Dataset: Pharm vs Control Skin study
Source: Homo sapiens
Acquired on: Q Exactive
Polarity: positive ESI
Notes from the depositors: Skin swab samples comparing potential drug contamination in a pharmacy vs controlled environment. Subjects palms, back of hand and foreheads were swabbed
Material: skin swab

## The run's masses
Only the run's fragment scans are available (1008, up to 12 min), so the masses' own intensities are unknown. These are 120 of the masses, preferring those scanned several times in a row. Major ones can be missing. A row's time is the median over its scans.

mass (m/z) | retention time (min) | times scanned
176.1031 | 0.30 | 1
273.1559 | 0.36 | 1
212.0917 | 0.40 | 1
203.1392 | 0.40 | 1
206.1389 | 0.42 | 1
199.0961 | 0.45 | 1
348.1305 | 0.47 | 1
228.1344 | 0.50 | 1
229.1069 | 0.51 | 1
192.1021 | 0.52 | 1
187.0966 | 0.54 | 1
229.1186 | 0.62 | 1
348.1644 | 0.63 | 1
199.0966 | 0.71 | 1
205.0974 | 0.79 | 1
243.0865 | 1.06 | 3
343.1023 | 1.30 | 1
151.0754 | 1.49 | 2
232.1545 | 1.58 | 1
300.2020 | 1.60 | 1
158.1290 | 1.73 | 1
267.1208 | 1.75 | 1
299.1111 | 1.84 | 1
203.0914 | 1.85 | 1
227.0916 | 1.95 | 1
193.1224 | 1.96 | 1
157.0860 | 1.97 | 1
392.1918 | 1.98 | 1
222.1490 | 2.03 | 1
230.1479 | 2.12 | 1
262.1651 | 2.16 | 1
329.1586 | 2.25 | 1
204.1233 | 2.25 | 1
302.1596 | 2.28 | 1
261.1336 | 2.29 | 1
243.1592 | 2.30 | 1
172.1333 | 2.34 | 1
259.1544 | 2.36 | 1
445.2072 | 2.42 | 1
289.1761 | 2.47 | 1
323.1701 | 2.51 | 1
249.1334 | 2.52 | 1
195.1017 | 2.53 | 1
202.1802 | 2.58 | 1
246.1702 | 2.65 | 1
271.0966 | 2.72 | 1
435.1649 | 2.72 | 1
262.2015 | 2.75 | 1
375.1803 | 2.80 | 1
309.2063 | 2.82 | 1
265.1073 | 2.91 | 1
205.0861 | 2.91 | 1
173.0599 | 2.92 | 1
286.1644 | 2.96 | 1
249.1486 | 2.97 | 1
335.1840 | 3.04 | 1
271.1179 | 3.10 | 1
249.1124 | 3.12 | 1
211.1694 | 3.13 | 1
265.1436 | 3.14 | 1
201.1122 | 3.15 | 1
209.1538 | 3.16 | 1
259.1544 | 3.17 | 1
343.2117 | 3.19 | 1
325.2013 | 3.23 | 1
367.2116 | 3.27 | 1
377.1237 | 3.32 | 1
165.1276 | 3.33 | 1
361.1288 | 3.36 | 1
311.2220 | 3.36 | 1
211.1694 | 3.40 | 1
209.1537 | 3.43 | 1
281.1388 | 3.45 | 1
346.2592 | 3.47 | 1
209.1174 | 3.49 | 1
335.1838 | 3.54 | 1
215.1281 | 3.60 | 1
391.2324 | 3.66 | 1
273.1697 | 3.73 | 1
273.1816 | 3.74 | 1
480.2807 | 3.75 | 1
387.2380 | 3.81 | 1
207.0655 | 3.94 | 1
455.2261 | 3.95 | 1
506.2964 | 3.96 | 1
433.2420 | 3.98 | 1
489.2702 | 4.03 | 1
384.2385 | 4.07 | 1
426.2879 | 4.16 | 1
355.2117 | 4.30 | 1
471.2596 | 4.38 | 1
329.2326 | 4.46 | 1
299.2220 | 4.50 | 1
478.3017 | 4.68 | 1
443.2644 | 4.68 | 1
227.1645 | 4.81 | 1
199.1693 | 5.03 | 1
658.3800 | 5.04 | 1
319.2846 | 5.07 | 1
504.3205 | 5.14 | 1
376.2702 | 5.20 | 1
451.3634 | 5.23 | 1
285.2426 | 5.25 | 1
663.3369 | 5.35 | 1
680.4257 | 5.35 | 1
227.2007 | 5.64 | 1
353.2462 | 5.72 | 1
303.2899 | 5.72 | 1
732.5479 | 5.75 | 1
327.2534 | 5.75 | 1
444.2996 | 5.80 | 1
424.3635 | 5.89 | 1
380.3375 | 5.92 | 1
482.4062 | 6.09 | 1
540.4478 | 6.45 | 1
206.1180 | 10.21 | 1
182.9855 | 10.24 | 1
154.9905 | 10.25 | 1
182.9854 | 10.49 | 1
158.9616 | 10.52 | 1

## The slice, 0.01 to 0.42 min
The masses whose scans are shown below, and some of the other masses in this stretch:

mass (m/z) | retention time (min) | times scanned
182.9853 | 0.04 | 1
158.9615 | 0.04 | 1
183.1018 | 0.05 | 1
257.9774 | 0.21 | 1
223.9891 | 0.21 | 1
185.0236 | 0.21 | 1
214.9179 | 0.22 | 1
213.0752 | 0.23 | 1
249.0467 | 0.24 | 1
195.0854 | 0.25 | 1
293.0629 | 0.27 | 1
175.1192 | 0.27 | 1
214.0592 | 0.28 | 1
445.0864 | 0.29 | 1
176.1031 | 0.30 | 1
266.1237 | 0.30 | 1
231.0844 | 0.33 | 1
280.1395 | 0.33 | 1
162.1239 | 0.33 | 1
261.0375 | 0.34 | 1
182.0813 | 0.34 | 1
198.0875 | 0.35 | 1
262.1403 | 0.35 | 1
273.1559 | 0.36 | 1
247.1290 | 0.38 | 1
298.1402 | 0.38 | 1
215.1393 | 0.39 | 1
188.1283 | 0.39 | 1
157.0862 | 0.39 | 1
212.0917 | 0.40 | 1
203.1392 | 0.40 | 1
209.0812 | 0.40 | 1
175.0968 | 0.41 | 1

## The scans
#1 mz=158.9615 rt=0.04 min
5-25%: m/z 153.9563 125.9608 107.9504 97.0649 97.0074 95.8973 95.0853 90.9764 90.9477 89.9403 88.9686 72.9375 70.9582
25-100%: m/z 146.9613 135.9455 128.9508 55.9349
Reads as salt cluster ion.

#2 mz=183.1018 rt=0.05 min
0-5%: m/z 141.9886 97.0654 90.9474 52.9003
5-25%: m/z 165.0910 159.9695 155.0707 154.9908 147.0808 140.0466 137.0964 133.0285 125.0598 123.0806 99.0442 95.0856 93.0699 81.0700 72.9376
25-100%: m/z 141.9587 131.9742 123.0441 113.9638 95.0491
Likely formula C10H14O3 ([M+H]+, ion C10H15O3+). Some main peaks are unassigned, so the spectrum may be mixed.

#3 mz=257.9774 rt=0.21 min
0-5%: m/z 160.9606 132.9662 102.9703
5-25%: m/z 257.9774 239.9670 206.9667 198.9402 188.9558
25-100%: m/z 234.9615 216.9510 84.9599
Reads as inorganic or metal-containing ion.

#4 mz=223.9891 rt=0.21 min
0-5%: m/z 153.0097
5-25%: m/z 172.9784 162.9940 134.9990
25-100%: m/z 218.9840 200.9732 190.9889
Reads as metal adduct ion.

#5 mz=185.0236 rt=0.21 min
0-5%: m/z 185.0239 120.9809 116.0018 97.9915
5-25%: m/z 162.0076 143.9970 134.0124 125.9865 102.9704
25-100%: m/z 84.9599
Reads as calcium adduct ion (CaC5H9N2O3+).

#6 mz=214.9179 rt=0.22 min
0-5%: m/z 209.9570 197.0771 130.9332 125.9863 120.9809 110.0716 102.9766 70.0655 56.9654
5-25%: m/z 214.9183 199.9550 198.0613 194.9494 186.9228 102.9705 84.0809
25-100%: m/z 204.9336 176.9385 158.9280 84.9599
Reads as inorganic or metal-containing ion.

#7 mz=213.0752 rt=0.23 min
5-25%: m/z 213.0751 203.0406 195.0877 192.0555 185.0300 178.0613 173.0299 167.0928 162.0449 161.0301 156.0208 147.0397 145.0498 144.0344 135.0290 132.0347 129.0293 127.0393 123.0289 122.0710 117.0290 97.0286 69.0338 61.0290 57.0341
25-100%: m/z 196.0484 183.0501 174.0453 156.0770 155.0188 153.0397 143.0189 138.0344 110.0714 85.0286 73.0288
Ion formula probably C6H14KN4O2+. Another ion of the same compound would help confirm this.

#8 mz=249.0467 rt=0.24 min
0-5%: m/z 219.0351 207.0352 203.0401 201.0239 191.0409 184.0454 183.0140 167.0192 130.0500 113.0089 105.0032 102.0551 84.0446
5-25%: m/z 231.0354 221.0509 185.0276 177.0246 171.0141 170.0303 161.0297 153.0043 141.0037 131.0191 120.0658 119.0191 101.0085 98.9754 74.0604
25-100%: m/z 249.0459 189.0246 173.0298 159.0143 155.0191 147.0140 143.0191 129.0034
Losses from the precursor: CO to 221.0509, C2H4O2 to 189.0246. Low-mass fragments fit 74.0604 C3H8NO+.

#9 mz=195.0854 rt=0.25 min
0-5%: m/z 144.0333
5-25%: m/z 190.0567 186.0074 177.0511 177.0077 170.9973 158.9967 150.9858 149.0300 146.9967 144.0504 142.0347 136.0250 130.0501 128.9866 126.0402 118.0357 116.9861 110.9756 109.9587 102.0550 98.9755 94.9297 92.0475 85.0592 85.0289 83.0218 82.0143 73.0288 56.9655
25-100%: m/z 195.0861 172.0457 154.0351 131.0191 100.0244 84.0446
Ion formula probably C6H12N4NaO2+. This scan alone may not settle the call. Some main peaks are unassigned, so the spectrum may be mixed.

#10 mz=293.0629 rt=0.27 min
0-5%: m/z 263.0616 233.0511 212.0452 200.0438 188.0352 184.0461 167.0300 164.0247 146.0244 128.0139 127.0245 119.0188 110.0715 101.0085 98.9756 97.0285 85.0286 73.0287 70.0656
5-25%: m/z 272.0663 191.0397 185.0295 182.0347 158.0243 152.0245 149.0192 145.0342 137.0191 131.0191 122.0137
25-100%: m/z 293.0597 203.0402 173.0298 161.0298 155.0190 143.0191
Tentative formulas, best first: C7H18O10P+ 0.13.

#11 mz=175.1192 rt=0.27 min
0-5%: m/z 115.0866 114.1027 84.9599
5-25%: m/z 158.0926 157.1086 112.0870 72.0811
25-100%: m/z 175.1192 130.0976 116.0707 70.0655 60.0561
Putatively Arginine (C6H14N4O2, [M+H]+): N=C(N)NCCCC(N)C(=O)O. Belongs to Organic acids and derivatives / Carboxylic acids and derivatives.
Peaks: 70.0655: C4H8N+; 72.0811: C4H10N+; 112.0870: C5H10N3+; 114.1027: C5H12N3+; 115.0866: C5H11N2O+; 116.0707: C5H10NO2+; 130.0976: C5H12N3O+; 157.1086: C6H13N4O+; 158.0926: C6H12N3O2+; 175.1192: C6H15N4O2+ precursor

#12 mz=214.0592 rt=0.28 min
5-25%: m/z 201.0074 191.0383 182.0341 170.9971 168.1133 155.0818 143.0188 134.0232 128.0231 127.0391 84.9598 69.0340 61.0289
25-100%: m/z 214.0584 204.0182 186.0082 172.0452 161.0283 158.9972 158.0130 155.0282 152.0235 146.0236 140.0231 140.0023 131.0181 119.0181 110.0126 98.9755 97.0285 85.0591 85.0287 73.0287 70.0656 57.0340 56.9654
Ion formula probably C6H13KN3O3+. Another ion of the same compound would help confirm this.

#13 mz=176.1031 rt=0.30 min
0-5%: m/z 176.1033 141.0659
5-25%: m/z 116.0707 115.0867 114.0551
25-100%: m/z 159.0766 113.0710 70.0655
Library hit: Citrulline; C6H13N3O3; [M+H]+; NC(=O)NCCCC(N)C(=O)O. Class: Organic acids and derivatives / Carboxylic acids and derivatives.
Peaks: 70.0655: C4H8N+; 113.0710: C5H9N2O+; 114.0551: C5H8NO2+; 115.0867: C5H11N2O+; 116.0707: C5H10NO2+; 141.0659: C6H9N2O2+; 159.0766: C6H11N2O3+; 176.1033: C6H14N3O3+ precursor

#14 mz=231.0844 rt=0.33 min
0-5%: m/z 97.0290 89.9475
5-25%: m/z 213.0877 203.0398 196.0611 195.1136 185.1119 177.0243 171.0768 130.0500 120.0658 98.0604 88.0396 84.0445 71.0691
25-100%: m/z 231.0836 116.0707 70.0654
Low-mass fragments fit 171.0768 C7H11N2O3+, 120.0658 C4H10NO3+, 98.0604 C5H8NO+, 88.0396 C3H6NO2+, 84.0445 C4H6NO+, 70.0654 C4H8N+. Often a marker: 84.0445 (glutamate or glutamine fragment), 70.0654 (proline immonium); isomers are possible.

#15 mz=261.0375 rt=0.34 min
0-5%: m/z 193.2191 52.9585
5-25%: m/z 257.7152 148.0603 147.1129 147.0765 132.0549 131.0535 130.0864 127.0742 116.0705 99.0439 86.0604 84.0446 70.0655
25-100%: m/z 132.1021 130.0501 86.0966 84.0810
Low-mass fragments fit 130.0501 C5H8NO3+, 116.0705 C5H10NO2+, 99.0439 C5H7O2+, 86.0604 C4H8NO+, 84.0810 C5H10N+, 84.0446 C4H6NO+, 70.0655 C4H8N+. Often a marker: 84.0810 (lysine or pipecolate immonium), 84.0446 (glutamate or glutamine fragment); isomers are possible.

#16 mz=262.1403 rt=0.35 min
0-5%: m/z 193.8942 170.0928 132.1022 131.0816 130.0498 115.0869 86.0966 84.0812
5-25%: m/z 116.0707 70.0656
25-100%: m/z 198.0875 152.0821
Tentative formulas, best first: C10H20N3O5+ 0.70. If right, neutral C10H19N3O5, [M+H]+. If C10H20N3O5+: assigned ions: 198.0875 C8H12N3O3+, 170.0928 C7H12N3O2+, 152.0821 C7H10N3O+, 116.0707 C5H10NO2+, 70.0656 C4H8N+.

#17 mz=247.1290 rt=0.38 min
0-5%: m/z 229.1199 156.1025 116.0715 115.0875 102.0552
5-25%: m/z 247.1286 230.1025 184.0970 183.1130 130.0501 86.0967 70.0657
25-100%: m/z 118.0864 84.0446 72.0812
[M+H]+ of C10H18N2O5, probably gamma-glutamylvaline, CC(C)C(NC(=O)CCC(N)C(=O)O)C(=O)O. Likely class: Carboxylic acids and derivatives.
Structure candidates for C10H18N2O5 [M+H]+, most likely first: gamma-glutamylvaline, CC(C)C(NC(=O)CCC(N)C(=O)O)C(=O)O 70%; 2-amino-5-[[(1S)-1-carboxybutyl]amino]-5-oxopentanoic acid, CCCC(NC(=O)CCC(N)C(=O)O)C(=O)O 4%; something else 26%
Peaks: 70.0657: C4H8N+; 72.0812: C4H10N+ valine immonium; 84.0446: C4H6NO+; 86.0967: C5H12N+; 118.0864: C5H12NO2+; 130.0501: C5H8NO3+; 156.1025: C8H14NO2+; 183.1130: C9H15N2O2+; 184.0970: C9H14NO3+; 230.1025: C10H16NO5+; 247.1286: C10H19N2O5+ precursor

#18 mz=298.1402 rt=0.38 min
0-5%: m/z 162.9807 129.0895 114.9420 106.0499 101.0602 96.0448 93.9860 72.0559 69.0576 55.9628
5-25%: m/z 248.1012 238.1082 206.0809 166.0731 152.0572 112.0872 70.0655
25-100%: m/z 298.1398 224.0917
The ion is C13H20N3O5+. This scan alone may not settle the call.
Peaks: 70.0655: C4H8N+; 96.0448: C5H6NO+; 101.0602: C5H9O2+; 106.0499: C3H8NO3+; 112.0872: C5H10N3+; 166.0731: C8H10N2O2+•; 206.0809: C11H12NO3+; 224.0917: C11H14NO4+; 238.1082: C12H16NO4+; 298.1398: C13H20N3O5+ precursor

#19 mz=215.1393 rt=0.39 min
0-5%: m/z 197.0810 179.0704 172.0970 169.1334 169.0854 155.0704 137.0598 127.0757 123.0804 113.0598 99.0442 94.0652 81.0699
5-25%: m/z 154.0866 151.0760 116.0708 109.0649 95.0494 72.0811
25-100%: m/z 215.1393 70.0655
Likely formula C10H18N2O3 ([M+H]+, ion C10H19N2O3+). Likely class: Carboxylic acids and derivatives.
Structure candidates for C10H18N2O3 [M+H]+, most likely first: H-Pro-Val-OH, CC(C)C(NC(=O)C1CCCN1)C(=O)O 11%; something else 89%
Peaks: 70.0655: C4H8N+; 72.0811: C4H10N+; 95.0494: C6H7O+; 109.0649: C7H9O+; 116.0708: C5H10NO2+; 137.0598: C8H9O2+; 151.0760: C9H11O2+; 154.0866: C8H12NO2+; 155.0704: C8H11O3+; 215.1393: C10H19N2O3+ precursor

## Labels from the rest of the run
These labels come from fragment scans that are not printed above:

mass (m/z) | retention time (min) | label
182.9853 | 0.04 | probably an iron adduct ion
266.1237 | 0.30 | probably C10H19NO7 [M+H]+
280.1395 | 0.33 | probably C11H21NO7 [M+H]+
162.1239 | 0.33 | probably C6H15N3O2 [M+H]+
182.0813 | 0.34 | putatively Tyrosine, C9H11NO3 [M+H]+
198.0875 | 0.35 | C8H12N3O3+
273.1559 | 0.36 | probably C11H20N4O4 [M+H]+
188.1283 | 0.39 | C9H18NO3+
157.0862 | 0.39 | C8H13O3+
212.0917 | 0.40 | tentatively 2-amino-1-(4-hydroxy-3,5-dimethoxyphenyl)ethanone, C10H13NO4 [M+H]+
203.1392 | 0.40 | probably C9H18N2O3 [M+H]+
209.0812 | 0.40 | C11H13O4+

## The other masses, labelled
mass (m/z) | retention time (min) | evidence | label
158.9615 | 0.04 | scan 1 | probably a salt cluster ion
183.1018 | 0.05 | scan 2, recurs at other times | probably C10H14O3 [M+H]+ (the spectrum may be mixed) (perhaps background, or a peak's tail)
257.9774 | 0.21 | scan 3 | probably an inorganic or metal-containing ion
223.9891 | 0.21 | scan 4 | probably a metal adduct ion
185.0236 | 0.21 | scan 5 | probably a calcium adduct ion
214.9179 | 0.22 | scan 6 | probably an inorganic or metal-containing ion
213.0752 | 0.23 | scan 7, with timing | probably [M+K]+ of the molecule that gives 175.1192 (putatively Arginine)
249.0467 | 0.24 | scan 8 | unknown
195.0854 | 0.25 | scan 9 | tentatively C6H12N4NaO2+ (the spectrum may be mixed)
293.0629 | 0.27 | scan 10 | unknown
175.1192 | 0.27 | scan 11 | putatively Arginine, C6H14N4O2 [M+H]+
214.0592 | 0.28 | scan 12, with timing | probably [M+K]+ of the molecule that gives 176.1031 (putatively Citrulline)
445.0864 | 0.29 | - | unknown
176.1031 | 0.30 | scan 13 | putatively Citrulline, C6H13N3O3 [M+H]+
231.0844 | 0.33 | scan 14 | unknown
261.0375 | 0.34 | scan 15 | unknown
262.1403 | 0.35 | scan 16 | unknown
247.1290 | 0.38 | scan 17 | likely gamma-glutamylvaline, C10H18N2O5 [M+H]+
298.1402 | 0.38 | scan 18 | probably C13H20N3O5+
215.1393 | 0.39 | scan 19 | probably C10H18N2O3 [M+H]+
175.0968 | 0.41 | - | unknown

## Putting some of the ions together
- At 0.27 min, 2 masses probably come from one molecule, putatively Arginine (C6H14N4O2): 175.1192 [M+H]+ and 213.0752 [M+K]+.
- At 0.30 min, 2 masses probably come from one molecule, putatively Citrulline (C6H13N3O3): 176.1031 [M+H]+ and 214.0592 [M+K]+.